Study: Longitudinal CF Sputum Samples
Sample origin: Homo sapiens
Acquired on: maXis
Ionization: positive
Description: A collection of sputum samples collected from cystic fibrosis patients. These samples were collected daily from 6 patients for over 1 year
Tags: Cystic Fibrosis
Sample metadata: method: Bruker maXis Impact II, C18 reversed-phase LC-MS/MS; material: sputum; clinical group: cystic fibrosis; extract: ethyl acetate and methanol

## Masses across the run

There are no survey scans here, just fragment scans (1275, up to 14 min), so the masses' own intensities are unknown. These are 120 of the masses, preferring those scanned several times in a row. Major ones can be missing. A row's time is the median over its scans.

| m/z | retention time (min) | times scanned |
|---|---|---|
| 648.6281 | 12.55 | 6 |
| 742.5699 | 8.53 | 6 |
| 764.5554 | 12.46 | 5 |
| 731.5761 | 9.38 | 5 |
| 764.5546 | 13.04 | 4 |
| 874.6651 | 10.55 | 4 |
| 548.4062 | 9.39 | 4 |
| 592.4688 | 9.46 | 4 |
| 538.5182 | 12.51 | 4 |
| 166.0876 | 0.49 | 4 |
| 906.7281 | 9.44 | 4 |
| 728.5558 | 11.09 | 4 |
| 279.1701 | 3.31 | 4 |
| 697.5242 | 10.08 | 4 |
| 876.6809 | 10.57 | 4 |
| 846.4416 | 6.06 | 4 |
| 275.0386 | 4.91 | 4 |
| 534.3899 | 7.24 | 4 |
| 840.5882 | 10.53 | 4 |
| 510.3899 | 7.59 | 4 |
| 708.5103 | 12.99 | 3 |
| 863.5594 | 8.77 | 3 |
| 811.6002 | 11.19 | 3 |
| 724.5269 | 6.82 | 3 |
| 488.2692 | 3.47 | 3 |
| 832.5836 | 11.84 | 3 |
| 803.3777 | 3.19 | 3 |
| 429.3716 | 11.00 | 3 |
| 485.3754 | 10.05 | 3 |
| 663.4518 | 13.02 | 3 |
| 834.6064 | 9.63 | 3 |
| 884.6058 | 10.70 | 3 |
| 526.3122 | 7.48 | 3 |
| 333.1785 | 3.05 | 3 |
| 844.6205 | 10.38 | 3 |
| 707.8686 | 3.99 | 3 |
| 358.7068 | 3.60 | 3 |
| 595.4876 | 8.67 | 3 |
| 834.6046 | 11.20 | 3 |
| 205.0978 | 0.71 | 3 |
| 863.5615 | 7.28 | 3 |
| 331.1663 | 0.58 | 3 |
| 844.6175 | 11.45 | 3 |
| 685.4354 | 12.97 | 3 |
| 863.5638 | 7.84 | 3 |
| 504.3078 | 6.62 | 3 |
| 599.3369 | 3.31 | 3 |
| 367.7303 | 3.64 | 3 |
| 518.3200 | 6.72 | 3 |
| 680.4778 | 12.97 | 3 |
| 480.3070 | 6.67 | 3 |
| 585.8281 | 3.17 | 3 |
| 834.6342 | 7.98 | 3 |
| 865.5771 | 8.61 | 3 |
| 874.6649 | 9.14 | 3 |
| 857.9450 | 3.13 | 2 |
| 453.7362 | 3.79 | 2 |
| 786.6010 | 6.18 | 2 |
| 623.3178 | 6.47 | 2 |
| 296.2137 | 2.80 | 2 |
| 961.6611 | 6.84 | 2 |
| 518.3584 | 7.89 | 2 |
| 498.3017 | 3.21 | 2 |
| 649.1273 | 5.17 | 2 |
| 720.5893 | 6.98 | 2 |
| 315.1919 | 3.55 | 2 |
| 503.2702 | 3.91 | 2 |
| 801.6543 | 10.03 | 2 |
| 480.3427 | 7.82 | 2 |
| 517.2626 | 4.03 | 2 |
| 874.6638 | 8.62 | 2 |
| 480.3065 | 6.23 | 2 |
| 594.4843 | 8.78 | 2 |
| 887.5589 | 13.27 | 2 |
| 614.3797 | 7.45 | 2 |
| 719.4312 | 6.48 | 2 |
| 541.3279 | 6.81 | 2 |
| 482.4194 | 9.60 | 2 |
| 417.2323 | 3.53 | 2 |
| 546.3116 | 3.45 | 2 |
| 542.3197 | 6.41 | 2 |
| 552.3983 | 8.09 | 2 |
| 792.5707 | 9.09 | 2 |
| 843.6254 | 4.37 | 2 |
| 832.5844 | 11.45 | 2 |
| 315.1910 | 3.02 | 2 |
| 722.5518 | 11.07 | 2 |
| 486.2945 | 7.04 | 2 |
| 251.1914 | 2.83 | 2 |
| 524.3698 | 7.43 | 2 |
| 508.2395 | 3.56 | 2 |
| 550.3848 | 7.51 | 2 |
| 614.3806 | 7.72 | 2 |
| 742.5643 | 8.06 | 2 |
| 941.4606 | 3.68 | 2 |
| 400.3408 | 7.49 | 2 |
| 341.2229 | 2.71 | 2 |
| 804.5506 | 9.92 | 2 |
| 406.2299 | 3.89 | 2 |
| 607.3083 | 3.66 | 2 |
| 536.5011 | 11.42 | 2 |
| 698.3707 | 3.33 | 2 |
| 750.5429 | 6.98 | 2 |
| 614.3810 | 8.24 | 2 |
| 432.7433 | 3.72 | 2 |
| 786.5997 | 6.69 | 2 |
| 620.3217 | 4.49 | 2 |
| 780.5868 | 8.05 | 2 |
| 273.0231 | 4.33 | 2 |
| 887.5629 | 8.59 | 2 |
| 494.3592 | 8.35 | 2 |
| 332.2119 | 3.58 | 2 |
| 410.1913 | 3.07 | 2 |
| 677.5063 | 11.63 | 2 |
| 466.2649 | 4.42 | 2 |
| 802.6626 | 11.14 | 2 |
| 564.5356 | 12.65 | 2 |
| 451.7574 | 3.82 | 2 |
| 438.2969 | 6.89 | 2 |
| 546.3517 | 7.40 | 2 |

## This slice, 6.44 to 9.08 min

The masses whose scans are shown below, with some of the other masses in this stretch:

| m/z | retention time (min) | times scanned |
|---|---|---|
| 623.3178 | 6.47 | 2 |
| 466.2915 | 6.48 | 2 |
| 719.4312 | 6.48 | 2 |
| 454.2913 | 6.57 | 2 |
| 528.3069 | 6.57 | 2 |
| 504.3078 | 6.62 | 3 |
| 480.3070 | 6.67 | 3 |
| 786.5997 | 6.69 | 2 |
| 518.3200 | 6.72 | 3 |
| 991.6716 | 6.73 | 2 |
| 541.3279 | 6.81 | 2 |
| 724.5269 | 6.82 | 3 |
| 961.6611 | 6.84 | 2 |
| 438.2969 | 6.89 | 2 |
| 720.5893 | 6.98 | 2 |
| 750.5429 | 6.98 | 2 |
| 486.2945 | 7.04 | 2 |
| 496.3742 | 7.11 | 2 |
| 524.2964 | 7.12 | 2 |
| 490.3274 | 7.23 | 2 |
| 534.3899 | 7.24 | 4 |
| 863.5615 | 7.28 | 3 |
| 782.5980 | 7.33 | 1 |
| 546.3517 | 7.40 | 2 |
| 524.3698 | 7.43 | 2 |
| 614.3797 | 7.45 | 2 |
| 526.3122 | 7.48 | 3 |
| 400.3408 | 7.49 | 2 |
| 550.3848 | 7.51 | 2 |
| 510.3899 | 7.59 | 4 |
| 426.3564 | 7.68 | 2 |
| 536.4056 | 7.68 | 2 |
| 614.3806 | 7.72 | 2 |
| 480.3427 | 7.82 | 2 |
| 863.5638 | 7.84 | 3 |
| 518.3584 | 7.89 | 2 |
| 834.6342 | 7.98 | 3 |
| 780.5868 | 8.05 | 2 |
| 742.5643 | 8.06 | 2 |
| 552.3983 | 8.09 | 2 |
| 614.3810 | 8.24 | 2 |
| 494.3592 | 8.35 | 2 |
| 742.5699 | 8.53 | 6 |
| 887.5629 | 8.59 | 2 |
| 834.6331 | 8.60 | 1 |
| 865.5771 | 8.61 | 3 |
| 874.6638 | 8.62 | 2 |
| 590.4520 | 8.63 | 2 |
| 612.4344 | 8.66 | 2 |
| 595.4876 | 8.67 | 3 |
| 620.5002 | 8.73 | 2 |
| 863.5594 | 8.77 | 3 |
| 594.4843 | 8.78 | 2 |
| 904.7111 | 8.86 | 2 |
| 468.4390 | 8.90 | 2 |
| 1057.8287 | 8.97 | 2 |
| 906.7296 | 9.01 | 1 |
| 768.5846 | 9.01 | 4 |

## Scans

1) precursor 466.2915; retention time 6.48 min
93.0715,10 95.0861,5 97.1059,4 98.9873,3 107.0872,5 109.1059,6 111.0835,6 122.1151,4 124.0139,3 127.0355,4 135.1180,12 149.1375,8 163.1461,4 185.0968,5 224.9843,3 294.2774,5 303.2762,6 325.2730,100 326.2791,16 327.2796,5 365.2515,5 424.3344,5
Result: [M+H]+ of LPE 17:1, C22H44NO7P (rule-based lipid annotation).
Peaks: 325.2730: C20H37O3+ | 185.0968: C13H13O+ | 135.1180: C10H15+ | 95.0861: C7H11+

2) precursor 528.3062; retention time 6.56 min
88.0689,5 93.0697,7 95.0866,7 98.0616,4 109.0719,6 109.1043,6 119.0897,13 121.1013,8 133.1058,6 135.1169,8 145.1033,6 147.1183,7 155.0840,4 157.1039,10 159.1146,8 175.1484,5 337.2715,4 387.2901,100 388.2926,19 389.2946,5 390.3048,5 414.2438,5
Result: Level 3: LPE 22:5 | C27H46NO7P | [M+H]+. The chain is known only by its carbons and double bonds.
Peaks: 414.2438: C21H37NO5P+ | 387.2901: C25H39O3+ | 175.1484: C13H19+ | 155.0840: C5H16O3P+ | 147.1183: C11H15+ | 135.1169: C10H15+ | 121.1013: C9H13+ | 95.0866: C7H11+ | 93.0697: C7H9+

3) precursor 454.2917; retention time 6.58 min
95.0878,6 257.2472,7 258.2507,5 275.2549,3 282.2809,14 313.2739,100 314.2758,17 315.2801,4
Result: Lipid: LPE 16:0 (C21H44NO7P, [M+H]+). Branching and the place of the chain on the backbone are not determined.
Peaks: 313.2739: C19H37O3+ | 282.2809: C18H36NO+ | 257.2472: C16H33O2+

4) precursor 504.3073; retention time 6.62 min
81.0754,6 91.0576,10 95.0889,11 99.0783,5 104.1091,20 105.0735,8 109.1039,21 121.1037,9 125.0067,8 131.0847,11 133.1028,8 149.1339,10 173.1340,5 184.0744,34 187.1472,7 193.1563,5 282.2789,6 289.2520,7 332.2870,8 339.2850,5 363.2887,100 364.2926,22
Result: Composition C25H47NO7P+; not identified further. (p = 0.98).
Peaks: 363.2887: C23H39O3+ | 289.2520: C20H33O+ | 282.2789: C18H36NO+ | 187.1472: C14H19+ | 184.0744: C5H15NO4P+ | 173.1340: C13H17+ | 149.1339: C11H17+ | 131.0847: C10H11+

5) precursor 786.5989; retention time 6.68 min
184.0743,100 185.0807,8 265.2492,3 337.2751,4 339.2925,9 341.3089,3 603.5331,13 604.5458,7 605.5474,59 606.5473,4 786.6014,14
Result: Fragments are those of a phosphatidylcholine. Mass fits PC 36:2, C44H84NO8P, as [M+H]+.
Peaks: 786.6014: precursor | 606.5473: C38H72NO4+ | 603.5331: C39H71O4+ | 185.0807: C9H13O4+ | 184.0743: C5H15NO4P+

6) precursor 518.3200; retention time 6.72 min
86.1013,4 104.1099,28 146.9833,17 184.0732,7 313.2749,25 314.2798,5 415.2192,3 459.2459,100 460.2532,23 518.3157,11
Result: [M+Na]+ of C24H50NO7P. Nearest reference: LPC 16:0; the fit is partial. (lysophosphatidylcholine).
Peaks: 459.2459: C21H41NaO7P+ loss of C3H9N | 313.2749: C19H37O3+ | 146.9833: C2H5NaO4P+

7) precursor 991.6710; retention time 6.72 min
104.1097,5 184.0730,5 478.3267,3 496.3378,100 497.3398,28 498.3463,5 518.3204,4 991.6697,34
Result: Appears at about the same time as scan 6, and together they fit one molecule, C24H50NO7P, as [M+Na]+ there and [2M+H]+ here. So this ion is probably C48H101N2O14P2+.
Peaks: 991.6697: precursor | 184.0730: C5H15NO4P+

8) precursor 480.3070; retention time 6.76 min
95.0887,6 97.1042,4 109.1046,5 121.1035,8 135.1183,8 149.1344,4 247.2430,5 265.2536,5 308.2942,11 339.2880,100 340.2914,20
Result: [M+H]+ of LPE 18:1, C23H46NO7P (rule-based lipid annotation). The chain is known only by its carbons and double bonds.
Peaks: 339.2880: C21H39O3+ | 308.2942: C20H38NO+ | 265.2536: C18H33O+ | 247.2430: C18H31+ | 135.1183: C10H15+

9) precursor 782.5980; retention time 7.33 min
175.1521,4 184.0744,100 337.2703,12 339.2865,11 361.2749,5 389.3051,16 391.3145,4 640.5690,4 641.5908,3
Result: Best ion formula, uncertain: C45H85NO7P+. (p = 0.70).
Peaks: 389.3051: C25H41O3+ | 361.2749: C23H37O3+ | 184.0744: C5H15NO4P+

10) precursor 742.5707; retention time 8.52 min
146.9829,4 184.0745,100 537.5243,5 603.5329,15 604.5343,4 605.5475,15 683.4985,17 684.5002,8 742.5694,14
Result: Likely the lipid PC O-34:3 (C42H80NO7P, [M+H]+). (p = 0.77).
Peaks: 742.5694: precursor | 683.4985: C39H72O7P+ loss of C3H9N | 603.5329: C39H71O4+ | 537.5243: C35H69O3+ | 184.0745: C5H15NO4P+

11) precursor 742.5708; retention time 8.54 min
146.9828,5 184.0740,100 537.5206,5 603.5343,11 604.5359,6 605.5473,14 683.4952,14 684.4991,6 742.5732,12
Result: Likely the lipid PC O-34:3 (C42H80NO7P, [M+H]+). (p = 0.77).
Peaks: 742.5732: precursor | 603.5343: C39H71O4+ | 184.0740: C5H15NO4P+

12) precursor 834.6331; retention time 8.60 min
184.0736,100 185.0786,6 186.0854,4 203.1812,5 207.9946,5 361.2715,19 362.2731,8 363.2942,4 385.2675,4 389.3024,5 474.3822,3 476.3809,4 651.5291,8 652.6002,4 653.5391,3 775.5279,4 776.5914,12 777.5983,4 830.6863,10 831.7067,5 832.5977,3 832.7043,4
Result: Best ion formula, uncertain: C49H89NO7P+. This scan alone may not settle the call. (p = 0.73).
Peaks: 776.5914: C46H83NO6P+ loss of C3H6O | 651.5291: C36H76O7P+ | 203.1812: C15H23+ | 184.0736: C5H15NO4P+

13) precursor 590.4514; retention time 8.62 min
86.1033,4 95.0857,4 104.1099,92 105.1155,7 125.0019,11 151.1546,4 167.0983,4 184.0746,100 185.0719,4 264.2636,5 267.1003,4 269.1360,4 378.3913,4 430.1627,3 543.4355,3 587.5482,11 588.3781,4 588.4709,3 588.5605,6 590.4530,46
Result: A weak lead: LPC O-24:2, C32H64NO6P, [M+H]+. This scan alone may not settle the call. (p = 0.69).
Peaks: 590.4530: precursor | 184.0746: C5H15NO4P+

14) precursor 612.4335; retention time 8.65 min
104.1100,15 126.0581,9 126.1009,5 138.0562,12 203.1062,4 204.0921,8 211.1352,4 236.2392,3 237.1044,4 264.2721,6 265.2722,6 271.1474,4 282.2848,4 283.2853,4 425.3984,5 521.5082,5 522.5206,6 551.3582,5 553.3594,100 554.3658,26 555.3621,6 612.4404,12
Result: Comes out with scan 13, and the two masses fit one molecule, C32H64NO6P, as [M+H]+ there and [M+Na]+ here. The ion is then C32H64NNaO6P+.

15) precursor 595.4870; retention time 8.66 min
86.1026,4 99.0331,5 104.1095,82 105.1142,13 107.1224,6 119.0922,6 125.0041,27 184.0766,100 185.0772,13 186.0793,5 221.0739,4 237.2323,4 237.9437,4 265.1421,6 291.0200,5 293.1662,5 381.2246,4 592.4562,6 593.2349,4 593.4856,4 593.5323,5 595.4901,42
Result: Composition C32H69NO6P+; not identified further. What was isolated is the M+1 isotope of that ion.

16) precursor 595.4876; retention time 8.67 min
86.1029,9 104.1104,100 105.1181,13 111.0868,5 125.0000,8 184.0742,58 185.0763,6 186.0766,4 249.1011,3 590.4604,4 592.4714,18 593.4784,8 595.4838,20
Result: Best ion formula, uncertain: C32H69NO6P+. What was isolated is the M+1 isotope of that ion.

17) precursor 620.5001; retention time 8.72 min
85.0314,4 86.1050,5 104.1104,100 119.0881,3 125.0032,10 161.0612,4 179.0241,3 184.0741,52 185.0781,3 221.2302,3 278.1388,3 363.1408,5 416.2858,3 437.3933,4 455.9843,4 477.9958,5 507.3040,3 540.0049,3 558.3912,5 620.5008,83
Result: Composition C34H71NO6P+; not identified further.

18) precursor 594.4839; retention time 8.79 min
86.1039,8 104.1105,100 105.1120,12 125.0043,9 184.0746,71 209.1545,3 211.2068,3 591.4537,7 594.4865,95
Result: Composition C32H69NO6P+; not identified further. This scan alone may not settle the call.

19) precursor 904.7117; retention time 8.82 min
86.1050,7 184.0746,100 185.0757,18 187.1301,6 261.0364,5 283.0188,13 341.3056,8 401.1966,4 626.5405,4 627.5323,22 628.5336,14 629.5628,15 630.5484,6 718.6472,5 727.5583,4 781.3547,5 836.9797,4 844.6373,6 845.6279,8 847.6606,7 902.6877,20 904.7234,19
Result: A weak lead: PC O-46:6, C54H98NO7P, [M+H]+. (p = 0.63).
Peaks: 904.7234: precursor | 847.6606: C51H92O7P+ loss of C3H7N | 630.5484: C40H72NO4+ | 629.5628: C38H78O4P+ | 628.5336: C40H70NO4+ | 341.3056: C21H41O3+ | 184.0746: C5H15NO4P+

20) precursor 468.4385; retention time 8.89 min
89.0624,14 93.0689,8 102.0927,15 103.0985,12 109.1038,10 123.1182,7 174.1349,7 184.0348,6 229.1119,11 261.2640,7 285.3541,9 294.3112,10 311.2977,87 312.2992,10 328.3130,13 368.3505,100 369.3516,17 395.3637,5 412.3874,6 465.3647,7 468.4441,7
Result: Composition C29H58NO3+; not identified further. This scan alone may not settle the call.

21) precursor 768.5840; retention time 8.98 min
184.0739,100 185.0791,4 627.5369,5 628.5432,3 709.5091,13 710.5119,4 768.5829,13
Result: Best ion formula, uncertain: C44H83NO7P+. This scan alone may not settle the call. (p = 0.53).
Peaks: 768.5829: precursor | 627.5369: C41H71O4+ | 184.0739: C5H15NO4P+

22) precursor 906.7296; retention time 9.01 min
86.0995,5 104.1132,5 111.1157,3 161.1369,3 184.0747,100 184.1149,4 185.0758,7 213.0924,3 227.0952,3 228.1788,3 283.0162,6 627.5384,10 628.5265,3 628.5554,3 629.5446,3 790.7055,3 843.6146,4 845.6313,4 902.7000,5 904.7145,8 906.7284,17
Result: Likely the lipid PC O-46:5 (C54H100NO7P, [M+H]+). (p = 0.75).
Peaks: 906.7284: precursor | 627.5384: C41H71O4+ | 184.0747: C5H15NO4P+

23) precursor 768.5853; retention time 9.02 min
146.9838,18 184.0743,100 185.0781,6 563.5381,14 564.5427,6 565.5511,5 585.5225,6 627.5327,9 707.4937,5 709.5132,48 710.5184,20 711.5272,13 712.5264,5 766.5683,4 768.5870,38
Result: Best ion formula, uncertain: C44H83NO7P+. This scan alone may not settle the call. (p = 0.74).
Peaks: 768.5870: precursor | 712.5264: C40H75NO7P+ loss of C4H8 | 709.5132: C41H74O7P+ loss of C3H9N | 585.5225: C39H69O3+ | 563.5381: C37H71O3+ | 184.0743: C5H15NO4P+ | 146.9838: C4H4O4P+

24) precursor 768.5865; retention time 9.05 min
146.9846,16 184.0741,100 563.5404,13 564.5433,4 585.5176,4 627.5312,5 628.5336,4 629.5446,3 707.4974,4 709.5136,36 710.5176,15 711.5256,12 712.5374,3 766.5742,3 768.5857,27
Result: Likely formula C44H82NO7P ([M+H]+, ion C44H83NO7P+). This scan alone may not settle the call. (p = 0.76).
Peaks: 768.5857: precursor | 711.5256: C40H74NO7P+• | 709.5136: C41H74O7P+ loss of C3H9N | 563.5404: C37H71O3+ | 184.0741: C5H15NO4P+ | 146.9846: C4H4O4P+

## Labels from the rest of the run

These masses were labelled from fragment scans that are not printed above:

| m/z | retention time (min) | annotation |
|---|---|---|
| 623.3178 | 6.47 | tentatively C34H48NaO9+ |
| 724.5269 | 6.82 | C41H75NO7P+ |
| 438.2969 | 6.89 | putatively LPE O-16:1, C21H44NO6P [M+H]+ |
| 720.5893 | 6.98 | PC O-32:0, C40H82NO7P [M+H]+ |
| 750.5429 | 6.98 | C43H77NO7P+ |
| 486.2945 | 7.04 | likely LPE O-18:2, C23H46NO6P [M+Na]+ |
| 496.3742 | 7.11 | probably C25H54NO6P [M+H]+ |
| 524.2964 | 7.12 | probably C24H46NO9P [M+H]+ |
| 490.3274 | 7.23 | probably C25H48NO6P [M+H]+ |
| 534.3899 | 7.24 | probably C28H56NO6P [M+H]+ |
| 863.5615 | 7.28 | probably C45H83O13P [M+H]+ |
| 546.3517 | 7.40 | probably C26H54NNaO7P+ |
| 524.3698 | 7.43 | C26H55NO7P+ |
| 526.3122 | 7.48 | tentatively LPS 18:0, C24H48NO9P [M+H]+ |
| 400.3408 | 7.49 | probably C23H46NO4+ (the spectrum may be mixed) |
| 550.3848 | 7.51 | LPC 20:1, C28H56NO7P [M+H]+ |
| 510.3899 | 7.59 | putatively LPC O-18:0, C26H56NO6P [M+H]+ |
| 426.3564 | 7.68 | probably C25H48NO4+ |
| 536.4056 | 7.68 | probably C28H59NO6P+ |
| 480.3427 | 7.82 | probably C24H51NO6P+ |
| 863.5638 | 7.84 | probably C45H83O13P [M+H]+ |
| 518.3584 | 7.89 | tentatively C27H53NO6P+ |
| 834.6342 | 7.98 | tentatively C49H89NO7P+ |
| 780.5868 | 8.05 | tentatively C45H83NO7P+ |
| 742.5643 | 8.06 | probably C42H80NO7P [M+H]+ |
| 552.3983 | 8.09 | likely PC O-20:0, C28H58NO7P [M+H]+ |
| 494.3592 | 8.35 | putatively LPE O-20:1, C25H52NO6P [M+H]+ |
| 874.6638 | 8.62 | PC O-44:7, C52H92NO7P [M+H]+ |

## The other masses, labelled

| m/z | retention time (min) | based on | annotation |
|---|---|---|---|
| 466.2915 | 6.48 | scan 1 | LPE 17:1, C22H44NO7P [M+H]+ |
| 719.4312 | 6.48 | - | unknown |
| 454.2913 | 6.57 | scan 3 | LPE 16:0, C21H44NO7P [M+H]+ |
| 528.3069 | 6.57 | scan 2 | LPE 22:5, C27H46NO7P [M+H]+ |
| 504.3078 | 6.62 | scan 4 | C25H47NO7P+ |
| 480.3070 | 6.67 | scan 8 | LPE 18:1, C23H46NO7P [M+H]+ |
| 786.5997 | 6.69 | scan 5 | PC 36:2, C44H84NO8P [M+H]+ |
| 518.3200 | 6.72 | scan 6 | tentatively LPC 16:0 or an isomer, C24H50NO7P [M+Na]+ |
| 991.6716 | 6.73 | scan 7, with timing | probably [2M+H]+ of the molecule that gives 518.3200 (tentatively LPC 16:0 or an isomer) |
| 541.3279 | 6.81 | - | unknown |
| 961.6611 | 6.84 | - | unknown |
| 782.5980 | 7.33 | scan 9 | tentatively C45H85NO7P+ |
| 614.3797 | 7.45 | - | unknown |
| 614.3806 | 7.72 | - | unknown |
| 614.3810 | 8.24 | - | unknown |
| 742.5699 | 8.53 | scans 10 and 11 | likely PC O-34:3, C42H80NO7P [M+H]+ |
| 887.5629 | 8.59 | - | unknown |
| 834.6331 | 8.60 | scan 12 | tentatively C49H89NO7P+ |
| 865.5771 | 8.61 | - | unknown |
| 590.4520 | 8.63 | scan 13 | tentatively LPC O-24:2, C32H64NO6P [M+H]+ |
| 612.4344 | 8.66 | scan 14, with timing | probably [M+Na]+ of the molecule that gives 590.4520 (tentatively LPC O-24:2) |
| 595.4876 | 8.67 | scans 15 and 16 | perhaps an isotope peak of C32H69NO6P+ |
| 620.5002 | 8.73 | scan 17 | probably C34H71NO6P+ |
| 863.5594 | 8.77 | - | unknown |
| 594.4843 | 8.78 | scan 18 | probably C32H69NO6P+ |
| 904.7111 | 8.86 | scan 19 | tentatively PC O-46:6, C54H98NO7P [M+H]+ |
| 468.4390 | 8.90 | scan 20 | probably C29H58NO3+ |
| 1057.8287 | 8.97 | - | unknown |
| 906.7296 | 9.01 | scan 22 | likely PC O-46:5, C54H100NO7P [M+H]+ |
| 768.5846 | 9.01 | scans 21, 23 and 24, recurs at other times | probably C44H82NO7P [M+H]+ (perhaps background, or a peak's tail) |

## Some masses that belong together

- At 6.72 min, 2 masses probably come from one molecule, tentatively LPC 16:0 or an isomer (C24H50NO7P): 518.3200 [M+Na]+ and 991.6716 [2M+H]+.
- At 8.63 min, 2 masses probably come from one molecule, tentatively LPC O-24:2 (C32H64NO6P): 590.4520 [M+H]+ and 612.4344 [M+Na]+.